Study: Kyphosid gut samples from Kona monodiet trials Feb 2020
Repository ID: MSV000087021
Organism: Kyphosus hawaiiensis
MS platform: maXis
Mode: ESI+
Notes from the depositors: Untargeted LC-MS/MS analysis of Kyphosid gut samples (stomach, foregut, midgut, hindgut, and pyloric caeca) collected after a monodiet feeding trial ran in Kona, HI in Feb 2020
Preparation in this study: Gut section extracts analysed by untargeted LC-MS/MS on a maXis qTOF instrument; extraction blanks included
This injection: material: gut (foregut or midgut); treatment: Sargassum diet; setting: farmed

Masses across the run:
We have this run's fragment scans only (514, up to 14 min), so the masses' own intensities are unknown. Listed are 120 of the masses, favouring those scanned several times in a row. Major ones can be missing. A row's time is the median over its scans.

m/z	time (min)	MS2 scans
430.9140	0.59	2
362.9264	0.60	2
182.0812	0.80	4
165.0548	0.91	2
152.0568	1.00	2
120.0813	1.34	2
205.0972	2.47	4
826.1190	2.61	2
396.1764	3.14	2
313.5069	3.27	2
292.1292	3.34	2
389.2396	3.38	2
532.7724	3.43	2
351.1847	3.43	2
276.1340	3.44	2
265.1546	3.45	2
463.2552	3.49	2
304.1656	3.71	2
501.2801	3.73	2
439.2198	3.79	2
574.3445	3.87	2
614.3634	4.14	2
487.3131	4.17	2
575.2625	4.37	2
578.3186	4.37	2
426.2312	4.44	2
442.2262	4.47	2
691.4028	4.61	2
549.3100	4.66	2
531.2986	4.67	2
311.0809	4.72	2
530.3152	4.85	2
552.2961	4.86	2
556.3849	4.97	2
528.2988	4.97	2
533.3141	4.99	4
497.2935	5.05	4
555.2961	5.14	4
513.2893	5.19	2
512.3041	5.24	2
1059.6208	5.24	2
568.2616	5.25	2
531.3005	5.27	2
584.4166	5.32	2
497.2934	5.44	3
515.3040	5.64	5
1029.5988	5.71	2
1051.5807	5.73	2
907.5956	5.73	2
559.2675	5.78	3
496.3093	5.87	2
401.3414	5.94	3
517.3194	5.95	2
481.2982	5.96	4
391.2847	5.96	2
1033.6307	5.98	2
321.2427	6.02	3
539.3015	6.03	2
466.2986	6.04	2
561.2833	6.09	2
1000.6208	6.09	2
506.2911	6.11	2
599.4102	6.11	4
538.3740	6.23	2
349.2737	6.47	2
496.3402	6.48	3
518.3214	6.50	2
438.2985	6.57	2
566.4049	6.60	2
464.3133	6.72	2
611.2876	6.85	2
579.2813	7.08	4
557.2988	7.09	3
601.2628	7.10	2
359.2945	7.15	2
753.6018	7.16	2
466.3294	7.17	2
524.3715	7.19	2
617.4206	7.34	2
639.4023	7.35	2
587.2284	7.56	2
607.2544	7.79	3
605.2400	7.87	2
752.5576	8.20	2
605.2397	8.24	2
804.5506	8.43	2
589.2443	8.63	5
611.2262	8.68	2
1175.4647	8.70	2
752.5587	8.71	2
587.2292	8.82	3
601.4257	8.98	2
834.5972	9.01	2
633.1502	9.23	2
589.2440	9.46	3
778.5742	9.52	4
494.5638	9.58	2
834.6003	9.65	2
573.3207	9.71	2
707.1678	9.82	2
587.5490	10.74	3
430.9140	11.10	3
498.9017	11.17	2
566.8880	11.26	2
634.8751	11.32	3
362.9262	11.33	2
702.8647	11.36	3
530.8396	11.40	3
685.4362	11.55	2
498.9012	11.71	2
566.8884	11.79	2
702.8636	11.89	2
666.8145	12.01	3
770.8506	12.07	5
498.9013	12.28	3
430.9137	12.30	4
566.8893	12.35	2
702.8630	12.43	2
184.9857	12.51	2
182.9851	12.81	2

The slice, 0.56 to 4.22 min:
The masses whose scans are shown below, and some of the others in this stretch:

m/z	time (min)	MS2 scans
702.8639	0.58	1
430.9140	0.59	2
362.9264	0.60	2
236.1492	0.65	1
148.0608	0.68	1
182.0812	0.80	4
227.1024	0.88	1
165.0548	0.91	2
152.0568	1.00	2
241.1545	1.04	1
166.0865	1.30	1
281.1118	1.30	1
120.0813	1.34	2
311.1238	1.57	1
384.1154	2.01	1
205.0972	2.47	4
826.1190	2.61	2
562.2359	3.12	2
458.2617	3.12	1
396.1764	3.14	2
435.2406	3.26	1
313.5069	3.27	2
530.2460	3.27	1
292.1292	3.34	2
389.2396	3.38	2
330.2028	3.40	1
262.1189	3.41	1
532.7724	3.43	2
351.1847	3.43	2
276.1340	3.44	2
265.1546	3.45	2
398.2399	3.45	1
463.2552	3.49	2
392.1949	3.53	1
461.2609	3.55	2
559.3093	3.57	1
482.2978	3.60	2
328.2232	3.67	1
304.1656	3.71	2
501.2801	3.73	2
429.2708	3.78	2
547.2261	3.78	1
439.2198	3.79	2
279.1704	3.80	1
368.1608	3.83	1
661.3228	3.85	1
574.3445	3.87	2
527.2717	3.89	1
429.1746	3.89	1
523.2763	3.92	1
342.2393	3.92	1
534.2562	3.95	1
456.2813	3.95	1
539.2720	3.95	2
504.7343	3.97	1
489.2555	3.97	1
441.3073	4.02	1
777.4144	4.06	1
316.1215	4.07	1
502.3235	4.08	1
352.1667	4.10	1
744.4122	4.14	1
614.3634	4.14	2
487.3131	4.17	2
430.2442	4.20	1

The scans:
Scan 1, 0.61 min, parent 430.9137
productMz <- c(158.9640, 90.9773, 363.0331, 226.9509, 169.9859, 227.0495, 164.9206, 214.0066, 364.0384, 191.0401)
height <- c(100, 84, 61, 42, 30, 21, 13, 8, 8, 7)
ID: Likely salt cluster ion.

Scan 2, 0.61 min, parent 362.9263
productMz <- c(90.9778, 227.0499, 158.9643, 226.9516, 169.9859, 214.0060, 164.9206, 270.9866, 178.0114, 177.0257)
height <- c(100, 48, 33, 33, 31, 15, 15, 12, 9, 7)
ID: Likely salt cluster ion. A better scan would help confirm this.

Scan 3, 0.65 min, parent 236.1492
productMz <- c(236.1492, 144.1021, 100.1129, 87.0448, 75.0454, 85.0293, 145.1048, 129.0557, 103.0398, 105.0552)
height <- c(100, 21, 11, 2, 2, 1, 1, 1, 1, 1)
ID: Ion formula probably C10H22NO5+.
Assigned peaks:
  m/z 85.0293 C4H5O2+
  m/z 87.0448 C4H7O2+
  m/z 100.1129 C6H14N+
  m/z 103.0398 C4H7O3+
  m/z 129.0557 C6H9O3+
  m/z 144.1021 C7H14NO2+
  m/z 236.1492 precursor
Chance of each structure for C10H22NO5 [M]+:
  C[N+](C)(C)CC(O)CC(=O)OCC(O)CO (in silico): 10%
  other: 90%

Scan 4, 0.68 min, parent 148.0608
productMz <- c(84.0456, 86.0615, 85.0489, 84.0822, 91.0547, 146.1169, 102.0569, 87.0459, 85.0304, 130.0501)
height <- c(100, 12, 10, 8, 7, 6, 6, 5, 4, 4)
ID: Ion formula probably C5H10NO4+. The call may need more than this one scan.

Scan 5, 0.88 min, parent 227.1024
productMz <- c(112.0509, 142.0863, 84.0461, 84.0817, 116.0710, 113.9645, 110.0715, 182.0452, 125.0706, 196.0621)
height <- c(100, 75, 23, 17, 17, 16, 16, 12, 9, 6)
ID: Ion formula C10H15N2O4+; adduct and structure open. A better scan would help confirm this.

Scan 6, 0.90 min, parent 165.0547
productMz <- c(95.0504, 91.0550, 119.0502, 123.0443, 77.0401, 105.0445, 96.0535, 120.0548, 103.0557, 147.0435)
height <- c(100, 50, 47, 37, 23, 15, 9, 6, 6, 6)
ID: Ion formula probably C9H9O3+. A better scan would help confirm this.

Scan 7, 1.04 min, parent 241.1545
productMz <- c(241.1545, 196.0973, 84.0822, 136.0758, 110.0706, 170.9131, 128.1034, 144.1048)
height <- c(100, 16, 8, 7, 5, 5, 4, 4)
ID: Ion formula C12H21N2O3+; adduct and structure open. A better scan would help confirm this.

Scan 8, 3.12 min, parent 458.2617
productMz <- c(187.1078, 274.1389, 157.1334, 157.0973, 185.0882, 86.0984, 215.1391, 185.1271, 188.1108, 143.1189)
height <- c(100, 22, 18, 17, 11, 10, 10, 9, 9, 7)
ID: [M+H]+ of C20H35N5O7; a weak lead is CC(C)CC(NC(=O)C(C)NC(=O)C1CCCN1C(=O)C(N)CO)C(=O)NC(C)C(=O)O or something close to it.
Assigned peaks:
  m/z 143.1189 C7H15N2O+
  m/z 157.0973 C7H13N2O2+
  m/z 157.1334 C8H17N2O+
  m/z 187.1078 C8H15N2O3+
  m/z 215.1391 C10H19N2O3+

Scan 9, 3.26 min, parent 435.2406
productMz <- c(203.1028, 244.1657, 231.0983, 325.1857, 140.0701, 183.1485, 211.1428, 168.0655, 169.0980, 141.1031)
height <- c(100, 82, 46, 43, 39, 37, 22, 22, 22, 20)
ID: Likely magnesium adduct ion: MgC15H38N3O8Na+.

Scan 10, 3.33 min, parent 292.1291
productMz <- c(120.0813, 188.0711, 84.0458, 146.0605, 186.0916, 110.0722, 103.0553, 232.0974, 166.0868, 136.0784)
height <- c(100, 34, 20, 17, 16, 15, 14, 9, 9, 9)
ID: Ion formula probably C14H18N3O4+. A better scan would help confirm this.
Assigned peaks:
  m/z 103.0553 C8H7+
  m/z 110.0722 C5H8N3+
  m/z 120.0813 C8H10N+
  m/z 146.0605 C9H8NO+
  m/z 166.0868 C9H12NO2+
  m/z 186.0916 C12H12NO+
  m/z 188.0711 C11H10NO2+
  m/z 232.0974 C13H14NO3+

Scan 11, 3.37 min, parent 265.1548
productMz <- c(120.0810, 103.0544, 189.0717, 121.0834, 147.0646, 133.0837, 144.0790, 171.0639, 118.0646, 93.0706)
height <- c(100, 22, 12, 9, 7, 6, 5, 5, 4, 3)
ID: [M+H]+ of C14H20N2O3; probably Phenylalanylvaline, CC(C)C(NC(=O)C(N)Cc1ccccc1)C(=O)O or a near isomer.
Assigned peaks:
  m/z 103.0544 C8H7+
  m/z 120.0810 C8H10N+

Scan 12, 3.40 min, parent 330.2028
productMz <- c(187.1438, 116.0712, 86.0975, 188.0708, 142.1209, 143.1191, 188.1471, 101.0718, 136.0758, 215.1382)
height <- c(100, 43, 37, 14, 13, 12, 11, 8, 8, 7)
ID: C15H28N3O5+; most likely C15H27N3O5 as [M+H]+. No structure assigned. A better scan would help confirm this.
Assigned peaks:
  m/z 86.0975 C5H12N+
  m/z 101.0718 C4H9N2O+
  m/z 116.0712 C5H10NO2+
  m/z 136.0758 C8H10NO+
  m/z 143.1191 C7H15N2O+
  m/z 187.1438 C9H19N2O2+
Chance of each structure for C15H27N3O5 [M+H]+:
  Thr-Pro-Ile, CCC(C)C(NC(=O)C1CCCN1C(=O)C(N)C(C)O)C(=O)O: 24%
  Thr-Pro-Leu, CC(C)CC(NC(=O)C1CCCN1C(=O)C(N)C(C)O)C(=O)O: 5%
  other: 71%

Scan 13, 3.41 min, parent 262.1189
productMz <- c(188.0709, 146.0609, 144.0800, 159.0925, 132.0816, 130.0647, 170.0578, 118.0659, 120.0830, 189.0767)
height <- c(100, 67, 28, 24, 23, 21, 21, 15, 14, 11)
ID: [M+H]+ of C13H15N3O3; probably Glycyl-tryptophan, NCC(=O)NC(Cc1c[nH]c2ccccc12)C(=O)O or a near isomer.
Assigned peaks:
  m/z 118.0659 C8H8N+
  m/z 130.0647 C9H8N+
  m/z 132.0816 C9H10N+
  m/z 144.0800 C10H10N+
  m/z 146.0609 C9H8NO+
  m/z 159.0925 C10H11N2+
  m/z 188.0709 C11H10NO2+

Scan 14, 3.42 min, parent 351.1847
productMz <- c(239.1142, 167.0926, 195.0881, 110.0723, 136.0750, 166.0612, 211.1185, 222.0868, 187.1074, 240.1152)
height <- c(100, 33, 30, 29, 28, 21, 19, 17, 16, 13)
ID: Low-mass fragments fit 167.0926 C7H11N4O+.

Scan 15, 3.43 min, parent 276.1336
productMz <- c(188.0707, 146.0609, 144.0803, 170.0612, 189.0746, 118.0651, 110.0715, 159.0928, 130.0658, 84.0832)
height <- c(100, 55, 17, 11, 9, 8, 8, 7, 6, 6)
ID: [M+H]+ of C14H17N3O3; probably Alanyl-tryptophan, CC(N)C(=O)NC(Cc1c[nH]c2ccccc12)C(=O)O or a near isomer.
Assigned peaks:
  m/z 110.0715 C5H8N3+
  m/z 118.0651 C8H8N+
  m/z 130.0658 C9H8N+
  m/z 144.0803 C10H10N+
  m/z 146.0609 C9H8NO+
  m/z 159.0928 C10H11N2+
  m/z 170.0612 C11H8NO+
  m/z 188.0707 C11H10NO2+

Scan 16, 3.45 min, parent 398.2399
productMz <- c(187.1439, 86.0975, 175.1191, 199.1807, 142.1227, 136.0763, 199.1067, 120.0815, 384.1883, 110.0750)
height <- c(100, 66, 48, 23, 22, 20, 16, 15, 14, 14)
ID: Ion formula probably C18H32N5O5+. This ion alone may not settle the call.
Assigned peaks:
  m/z 86.0975 C5H12N+
  m/z 120.0815 C8H10N+
  m/z 136.0763 C8H10NO+
  m/z 142.1227 C8H16NO+
  m/z 175.1191 C6H15N4O2+
  m/z 187.1439 C9H19N2O2+
  m/z 199.1067 C7H13N5O2+•
  m/z 199.1807 C11H23N2O+

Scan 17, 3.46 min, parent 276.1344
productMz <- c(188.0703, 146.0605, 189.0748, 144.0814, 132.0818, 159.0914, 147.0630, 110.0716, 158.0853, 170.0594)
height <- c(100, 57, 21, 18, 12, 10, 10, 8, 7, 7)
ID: [M+H]+ of C14H17N3O3; probably Alanyl-tryptophan, CC(N)C(=O)NC(Cc1c[nH]c2ccccc12)C(=O)O or a near isomer.
Assigned peaks:
  m/z 110.0716 C5H8N3+
  m/z 132.0818 C9H10N+
  m/z 144.0814 C10H10N+
  m/z 146.0605 C9H8NO+
  m/z 159.0914 C10H11N2+
  m/z 170.0594 C11H8NO+
  m/z 188.0703 C11H10NO2+

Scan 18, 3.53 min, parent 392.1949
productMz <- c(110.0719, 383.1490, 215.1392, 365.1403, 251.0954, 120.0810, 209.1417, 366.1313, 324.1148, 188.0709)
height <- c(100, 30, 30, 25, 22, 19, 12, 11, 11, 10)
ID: [M+H]+ of C15H29N5O5S; a weak lead is CC(C)CC(NC(=O)C(O)C(S)C(=O)O)C(=O)NCCCCN=C(N)N or something close to it. A better scan would help confirm this.
Assigned peaks:
  m/z 110.0719 C5H8N3+
  m/z 120.0810 C8H10N+
  m/z 188.0709 C11H10NO2+
  m/z 209.1417 C12H19NO2+•
  m/z 215.1392 C10H19N2O3+
  m/z 251.0954 C10H19O5S+

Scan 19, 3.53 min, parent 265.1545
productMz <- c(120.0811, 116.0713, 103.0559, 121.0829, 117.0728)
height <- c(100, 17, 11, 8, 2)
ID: C14H21N2O3+; most likely C14H20N2O3 as [M+H]+. No structure assigned. Likely class: Carboxylic acids and derivatives.
Assigned peaks:
  m/z 116.0713 C5H10NO2+
  m/z 120.0811 C8H10N+

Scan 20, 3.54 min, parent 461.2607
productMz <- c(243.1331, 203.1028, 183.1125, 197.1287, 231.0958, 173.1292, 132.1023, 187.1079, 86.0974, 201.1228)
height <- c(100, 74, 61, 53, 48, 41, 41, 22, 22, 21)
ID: C20H37N4O8+; most likely C20H36N4O8 as [M+H]+. No structure assigned.
Assigned peaks:
  m/z 86.0974 C5H12N+
  m/z 132.1023 C6H14NO2+
  m/z 173.1292 C8H17N2O2+
  m/z 183.1125 C9H15N2O2+
  m/z 187.1079 C8H15N2O3+
  m/z 197.1287 C10H17N2O2+
  m/z 201.1228 C9H17N2O3+
  m/z 203.1028 C8H15N2O4+
Chance of each structure for C20H36N4O8 [M+H]+:
  CC(C)CC(NC(=O)C(CCC(=O)O)NC(=O)C(NC(=O)C(N)C(C)C)C(C)O)C(=O)O (in silico): 9%
  CCC(C)C(NC(=O)C(CCC(=O)O)NC(=O)C(NC(=O)C(N)C(C)C)C(C)O)C(=O)O (in silico): 6%
  other: 85%

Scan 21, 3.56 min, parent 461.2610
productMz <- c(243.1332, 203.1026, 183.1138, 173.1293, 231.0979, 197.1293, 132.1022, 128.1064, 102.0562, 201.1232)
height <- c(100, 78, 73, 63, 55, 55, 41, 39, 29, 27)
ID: C20H37N4O8+; most likely C20H36N4O8 as [M+H]+. No structure assigned.
Assigned peaks:
  m/z 128.1064 C7H14NO+
  m/z 132.1022 C6H14NO2+
  m/z 173.1293 C8H17N2O2+
  m/z 183.1138 C9H15N2O2+
  m/z 197.1293 C10H17N2O2+
  m/z 201.1232 C9H17N2O3+
  m/z 203.1026 C8H15N2O4+
  m/z 231.0979 C9H15N2O5+
Chance of each structure for C20H36N4O8 [M+H]+:
  CC(C)CC(NC(=O)C(CCC(=O)O)NC(=O)C(NC(=O)C(N)C(C)C)C(C)O)C(=O)O (in silico): 9%
  CCC(C)C(NC(=O)C(CCC(=O)O)NC(=O)C(NC(=O)C(N)C(C)C)C(C)O)C(=O)O (in silico): 6%
  other: 85%

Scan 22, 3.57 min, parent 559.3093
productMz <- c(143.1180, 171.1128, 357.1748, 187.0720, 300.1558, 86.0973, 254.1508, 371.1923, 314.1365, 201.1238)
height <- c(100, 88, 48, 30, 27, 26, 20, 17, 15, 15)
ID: C24H43N6O9+; most likely C24H42N6O9 as [M+H]+. No structure assigned.
Assigned peaks:
  m/z 86.0973 C5H12N+
  m/z 143.1180 C7H15N2O+
  m/z 171.1128 C8H15N2O2+
  m/z 201.1238 C9H17N2O3+
  m/z 254.1508 C12H20N3O3+
  m/z 300.1558 C13H22N3O5+
  m/z 314.1365 C15H22O7+•
  m/z 371.1923 C16H27N4O6+

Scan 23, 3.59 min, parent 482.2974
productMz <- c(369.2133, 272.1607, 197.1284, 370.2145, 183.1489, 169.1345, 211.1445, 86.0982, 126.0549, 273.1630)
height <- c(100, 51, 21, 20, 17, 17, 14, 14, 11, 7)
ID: Ion formula probably C23H40N5O6+. The call may need more than this one scan.
Assigned peaks:
  m/z 126.0549 C6H8NO2+
  m/z 169.1345 C9H17N2O+
  m/z 183.1489 C10H19N2O+
  m/z 197.1284 C10H17N2O2+
  m/z 211.1445 C11H19N2O2+
  m/z 272.1607 C12H22N3O4+
  m/z 369.2133 C17H29N4O5+

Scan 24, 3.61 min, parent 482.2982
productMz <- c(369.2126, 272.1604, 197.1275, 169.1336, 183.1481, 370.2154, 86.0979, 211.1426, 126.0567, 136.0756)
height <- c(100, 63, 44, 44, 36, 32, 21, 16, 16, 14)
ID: Low-mass fragments fit 169.1336 C9H17N2O+, 136.0756 C8H10NO+.

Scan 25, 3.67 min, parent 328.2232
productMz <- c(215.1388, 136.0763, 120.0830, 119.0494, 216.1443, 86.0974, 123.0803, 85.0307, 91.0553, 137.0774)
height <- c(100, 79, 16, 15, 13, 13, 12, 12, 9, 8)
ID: C16H30N3O4+; most likely C16H29N3O4 as [M+H]+. No structure assigned. A better scan would help confirm this.
Assigned peaks:
  m/z 86.0974 C5H12N+
  m/z 91.0553 C7H7+
  m/z 119.0494 C8H7O+
  m/z 123.0803 C8H11O+
  m/z 136.0763 C8H10NO+
  m/z 215.1388 C10H19N2O3+
Chance of each structure for C16H29N3O4 [M+H]+:
  Leu-Pro-Val, CC(C)CC(N)C(=O)N1CCCC1C(=O)NC(C(=O)O)C(C)C: 25%
  Ile-Pro-Val, CCC(C)C(N)C(=O)N1CCCC1C(=O)NC(C(=O)O)C(C)C: 20%
  other: 55%

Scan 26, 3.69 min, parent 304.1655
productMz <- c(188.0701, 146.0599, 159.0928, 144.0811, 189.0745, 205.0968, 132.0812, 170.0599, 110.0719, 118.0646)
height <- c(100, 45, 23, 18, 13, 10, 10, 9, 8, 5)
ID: [M+H]+ of C16H21N3O3; a weak lead is Val-trp, CC(C)C(N)C(=O)NC(Cc1c[nH]c2ccccc12)C(=O)O or something close to it.
Assigned peaks:
  m/z 110.0719 C5H8N3+
  m/z 118.0646 C8H8N+
  m/z 132.0812 C9H10N+
  m/z 144.0811 C10H10N+
  m/z 146.0599 C9H8NO+
  m/z 159.0928 C10H11N2+
  m/z 170.0599 C11H8NO+
  m/z 188.0701 C11H10NO2+
  m/z 205.0968 C11H13N2O2+

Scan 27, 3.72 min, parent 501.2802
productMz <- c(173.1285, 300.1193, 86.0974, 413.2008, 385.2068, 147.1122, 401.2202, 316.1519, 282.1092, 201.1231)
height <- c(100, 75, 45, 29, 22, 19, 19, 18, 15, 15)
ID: Low-mass fragments fit 173.1285 C8H17N2O2+.

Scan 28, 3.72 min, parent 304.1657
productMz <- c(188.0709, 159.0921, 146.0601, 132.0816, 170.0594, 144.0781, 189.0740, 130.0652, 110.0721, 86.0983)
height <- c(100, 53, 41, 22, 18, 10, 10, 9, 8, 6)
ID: [M+H]+ of C16H21N3O3; a weak lead is Val-trp, CC(C)C(N)C(=O)NC(Cc1c[nH]c2ccccc12)C(=O)O or something close to it.
Assigned peaks:
  m/z 110.0721 C5H8N3+
  m/z 130.0652 C9H8N+
  m/z 132.0816 C9H10N+
  m/z 146.0601 C9H8NO+
  m/z 159.0921 C10H11N2+
  m/z 170.0594 C11H8NO+
  m/z 188.0709 C11H10NO2+

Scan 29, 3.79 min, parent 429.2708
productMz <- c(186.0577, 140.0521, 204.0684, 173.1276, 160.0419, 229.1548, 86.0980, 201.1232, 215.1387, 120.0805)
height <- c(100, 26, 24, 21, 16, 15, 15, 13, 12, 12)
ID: Ion formula C20H37N4O6+; adduct and structure open. A better scan would help confirm this.

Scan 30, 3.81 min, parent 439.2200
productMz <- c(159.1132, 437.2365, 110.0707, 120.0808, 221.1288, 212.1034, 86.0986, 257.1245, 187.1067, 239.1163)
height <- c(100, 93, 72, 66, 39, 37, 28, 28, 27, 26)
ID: Low-mass fragments fit 159.1132 C7H15N2O2+, 120.0808 C8H10N+.

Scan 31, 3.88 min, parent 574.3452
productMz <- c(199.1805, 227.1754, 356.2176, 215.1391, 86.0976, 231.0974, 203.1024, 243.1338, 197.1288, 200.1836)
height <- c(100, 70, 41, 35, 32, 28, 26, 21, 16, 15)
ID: C26H48N5O9+; most likely C26H47N5O9 as [M+H]+. No structure assigned.
Assigned peaks:
  m/z 197.1288 C10H17N2O2+
  m/z 199.1805 C11H23N2O+
  m/z 203.1024 C8H15N2O4+
  m/z 215.1391 C10H19N2O3+
  m/z 227.1754 C12H23N2O2+
  m/z 231.0974 C9H15N2O5+
  m/z 243.1338 C11H19N2O4+
  m/z 356.2176 C17H30N3O5+

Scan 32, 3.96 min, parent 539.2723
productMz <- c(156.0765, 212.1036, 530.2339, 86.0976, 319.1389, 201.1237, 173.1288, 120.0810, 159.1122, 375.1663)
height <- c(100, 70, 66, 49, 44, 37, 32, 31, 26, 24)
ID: Low-mass fragments fit 173.1288 C8H17N2O2+, 156.0765 C6H10N3O2+, 120.0810 C8H10N+.

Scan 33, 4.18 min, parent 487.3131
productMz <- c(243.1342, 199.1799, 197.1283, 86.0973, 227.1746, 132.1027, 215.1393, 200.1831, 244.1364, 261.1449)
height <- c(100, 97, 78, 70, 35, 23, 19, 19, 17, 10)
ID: C23H43N4O7+; most likely C23H42N4O7 as [M+H]+. No structure assigned.
Assigned peaks:
  m/z 86.0973 C5H12N+
  m/z 132.1027 C6H14NO2+
  m/z 197.1283 C10H17N2O2+
  m/z 199.1799 C11H23N2O+
  m/z 215.1393 C10H19N2O3+
  m/z 243.1342 C11H19N2O4+
  m/z 261.1449 C11H21N2O5+

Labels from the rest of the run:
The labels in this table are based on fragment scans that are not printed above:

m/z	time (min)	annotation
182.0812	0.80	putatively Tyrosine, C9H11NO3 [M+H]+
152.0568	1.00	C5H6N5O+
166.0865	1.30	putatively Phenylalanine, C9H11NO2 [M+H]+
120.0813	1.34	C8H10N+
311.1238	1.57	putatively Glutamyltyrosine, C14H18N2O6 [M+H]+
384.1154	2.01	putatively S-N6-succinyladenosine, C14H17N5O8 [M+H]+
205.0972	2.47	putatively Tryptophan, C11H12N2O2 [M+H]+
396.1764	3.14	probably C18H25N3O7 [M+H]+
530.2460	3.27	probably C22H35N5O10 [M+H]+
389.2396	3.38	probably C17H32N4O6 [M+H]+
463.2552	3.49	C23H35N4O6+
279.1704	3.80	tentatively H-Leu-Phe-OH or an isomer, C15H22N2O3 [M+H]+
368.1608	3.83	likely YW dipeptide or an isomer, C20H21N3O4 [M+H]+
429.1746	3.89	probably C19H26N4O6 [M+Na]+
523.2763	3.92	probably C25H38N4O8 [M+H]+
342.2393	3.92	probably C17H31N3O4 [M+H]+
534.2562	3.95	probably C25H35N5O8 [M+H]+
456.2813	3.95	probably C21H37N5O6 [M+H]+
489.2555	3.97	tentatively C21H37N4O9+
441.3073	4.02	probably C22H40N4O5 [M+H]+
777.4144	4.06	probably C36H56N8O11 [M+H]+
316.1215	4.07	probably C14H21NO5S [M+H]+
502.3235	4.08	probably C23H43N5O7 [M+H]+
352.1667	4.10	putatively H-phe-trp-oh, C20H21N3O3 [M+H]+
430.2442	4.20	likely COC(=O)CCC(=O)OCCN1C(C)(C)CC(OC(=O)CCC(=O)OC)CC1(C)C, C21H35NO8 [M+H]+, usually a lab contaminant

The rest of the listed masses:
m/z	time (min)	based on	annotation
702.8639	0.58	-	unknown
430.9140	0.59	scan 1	probably a salt cluster ion
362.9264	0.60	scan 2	probably a salt cluster ion
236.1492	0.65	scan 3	tentatively C10H22NO5+
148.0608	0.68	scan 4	tentatively C5H10NO4+
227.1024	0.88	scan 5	probably C10H15N2O4+
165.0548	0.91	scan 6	tentatively C9H9O3+
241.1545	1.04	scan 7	probably C12H21N2O3+
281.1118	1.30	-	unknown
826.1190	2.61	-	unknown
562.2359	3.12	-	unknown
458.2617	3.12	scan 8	tentatively CC(C)CC(NC(=O)C(C)NC(=O)C1CCCN1C(=O)C(N)CO)C(=O)NC(C)C(=O)O or an isomer, C20H35N5O7 [M+H]+
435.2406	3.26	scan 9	probably a magnesium adduct ion
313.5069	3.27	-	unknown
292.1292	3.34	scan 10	tentatively C14H18N3O4+
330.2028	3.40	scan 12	probably C15H27N3O5 [M+H]+
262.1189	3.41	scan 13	likely Glycyl-tryptophan or an isomer, C13H15N3O3 [M+H]+
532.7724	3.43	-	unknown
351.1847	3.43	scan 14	unknown
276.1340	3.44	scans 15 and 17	likely Alanyl-tryptophan or an isomer, C14H17N3O3 [M+H]+
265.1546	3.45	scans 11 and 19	likely Phenylalanylvaline or an isomer, C14H20N2O3 [M+H]+
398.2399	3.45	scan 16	tentatively C18H32N5O5+
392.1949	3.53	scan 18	tentatively CC(C)CC(NC(=O)C(O)C(S)C(=O)O)C(=O)NCCCCN=C(N)N or an isomer, C15H29N5O5S [M+H]+
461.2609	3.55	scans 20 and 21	probably C20H36N4O8 [M+H]+
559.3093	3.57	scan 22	probably C24H42N6O9 [M+H]+
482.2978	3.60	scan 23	tentatively C23H40N5O6+
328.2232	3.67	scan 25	probably C16H29N3O4 [M+H]+
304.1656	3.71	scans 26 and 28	tentatively Val-trp or an isomer, C16H21N3O3 [M+H]+
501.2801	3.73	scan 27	unknown
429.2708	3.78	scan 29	probably C20H37N4O6+
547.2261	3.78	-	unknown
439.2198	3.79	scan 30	unknown
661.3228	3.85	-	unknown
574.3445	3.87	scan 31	probably C26H47N5O9 [M+H]+
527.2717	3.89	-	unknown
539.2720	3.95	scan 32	unknown
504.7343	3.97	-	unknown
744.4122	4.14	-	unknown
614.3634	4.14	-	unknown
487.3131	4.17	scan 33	probably C23H42N4O7 [M+H]+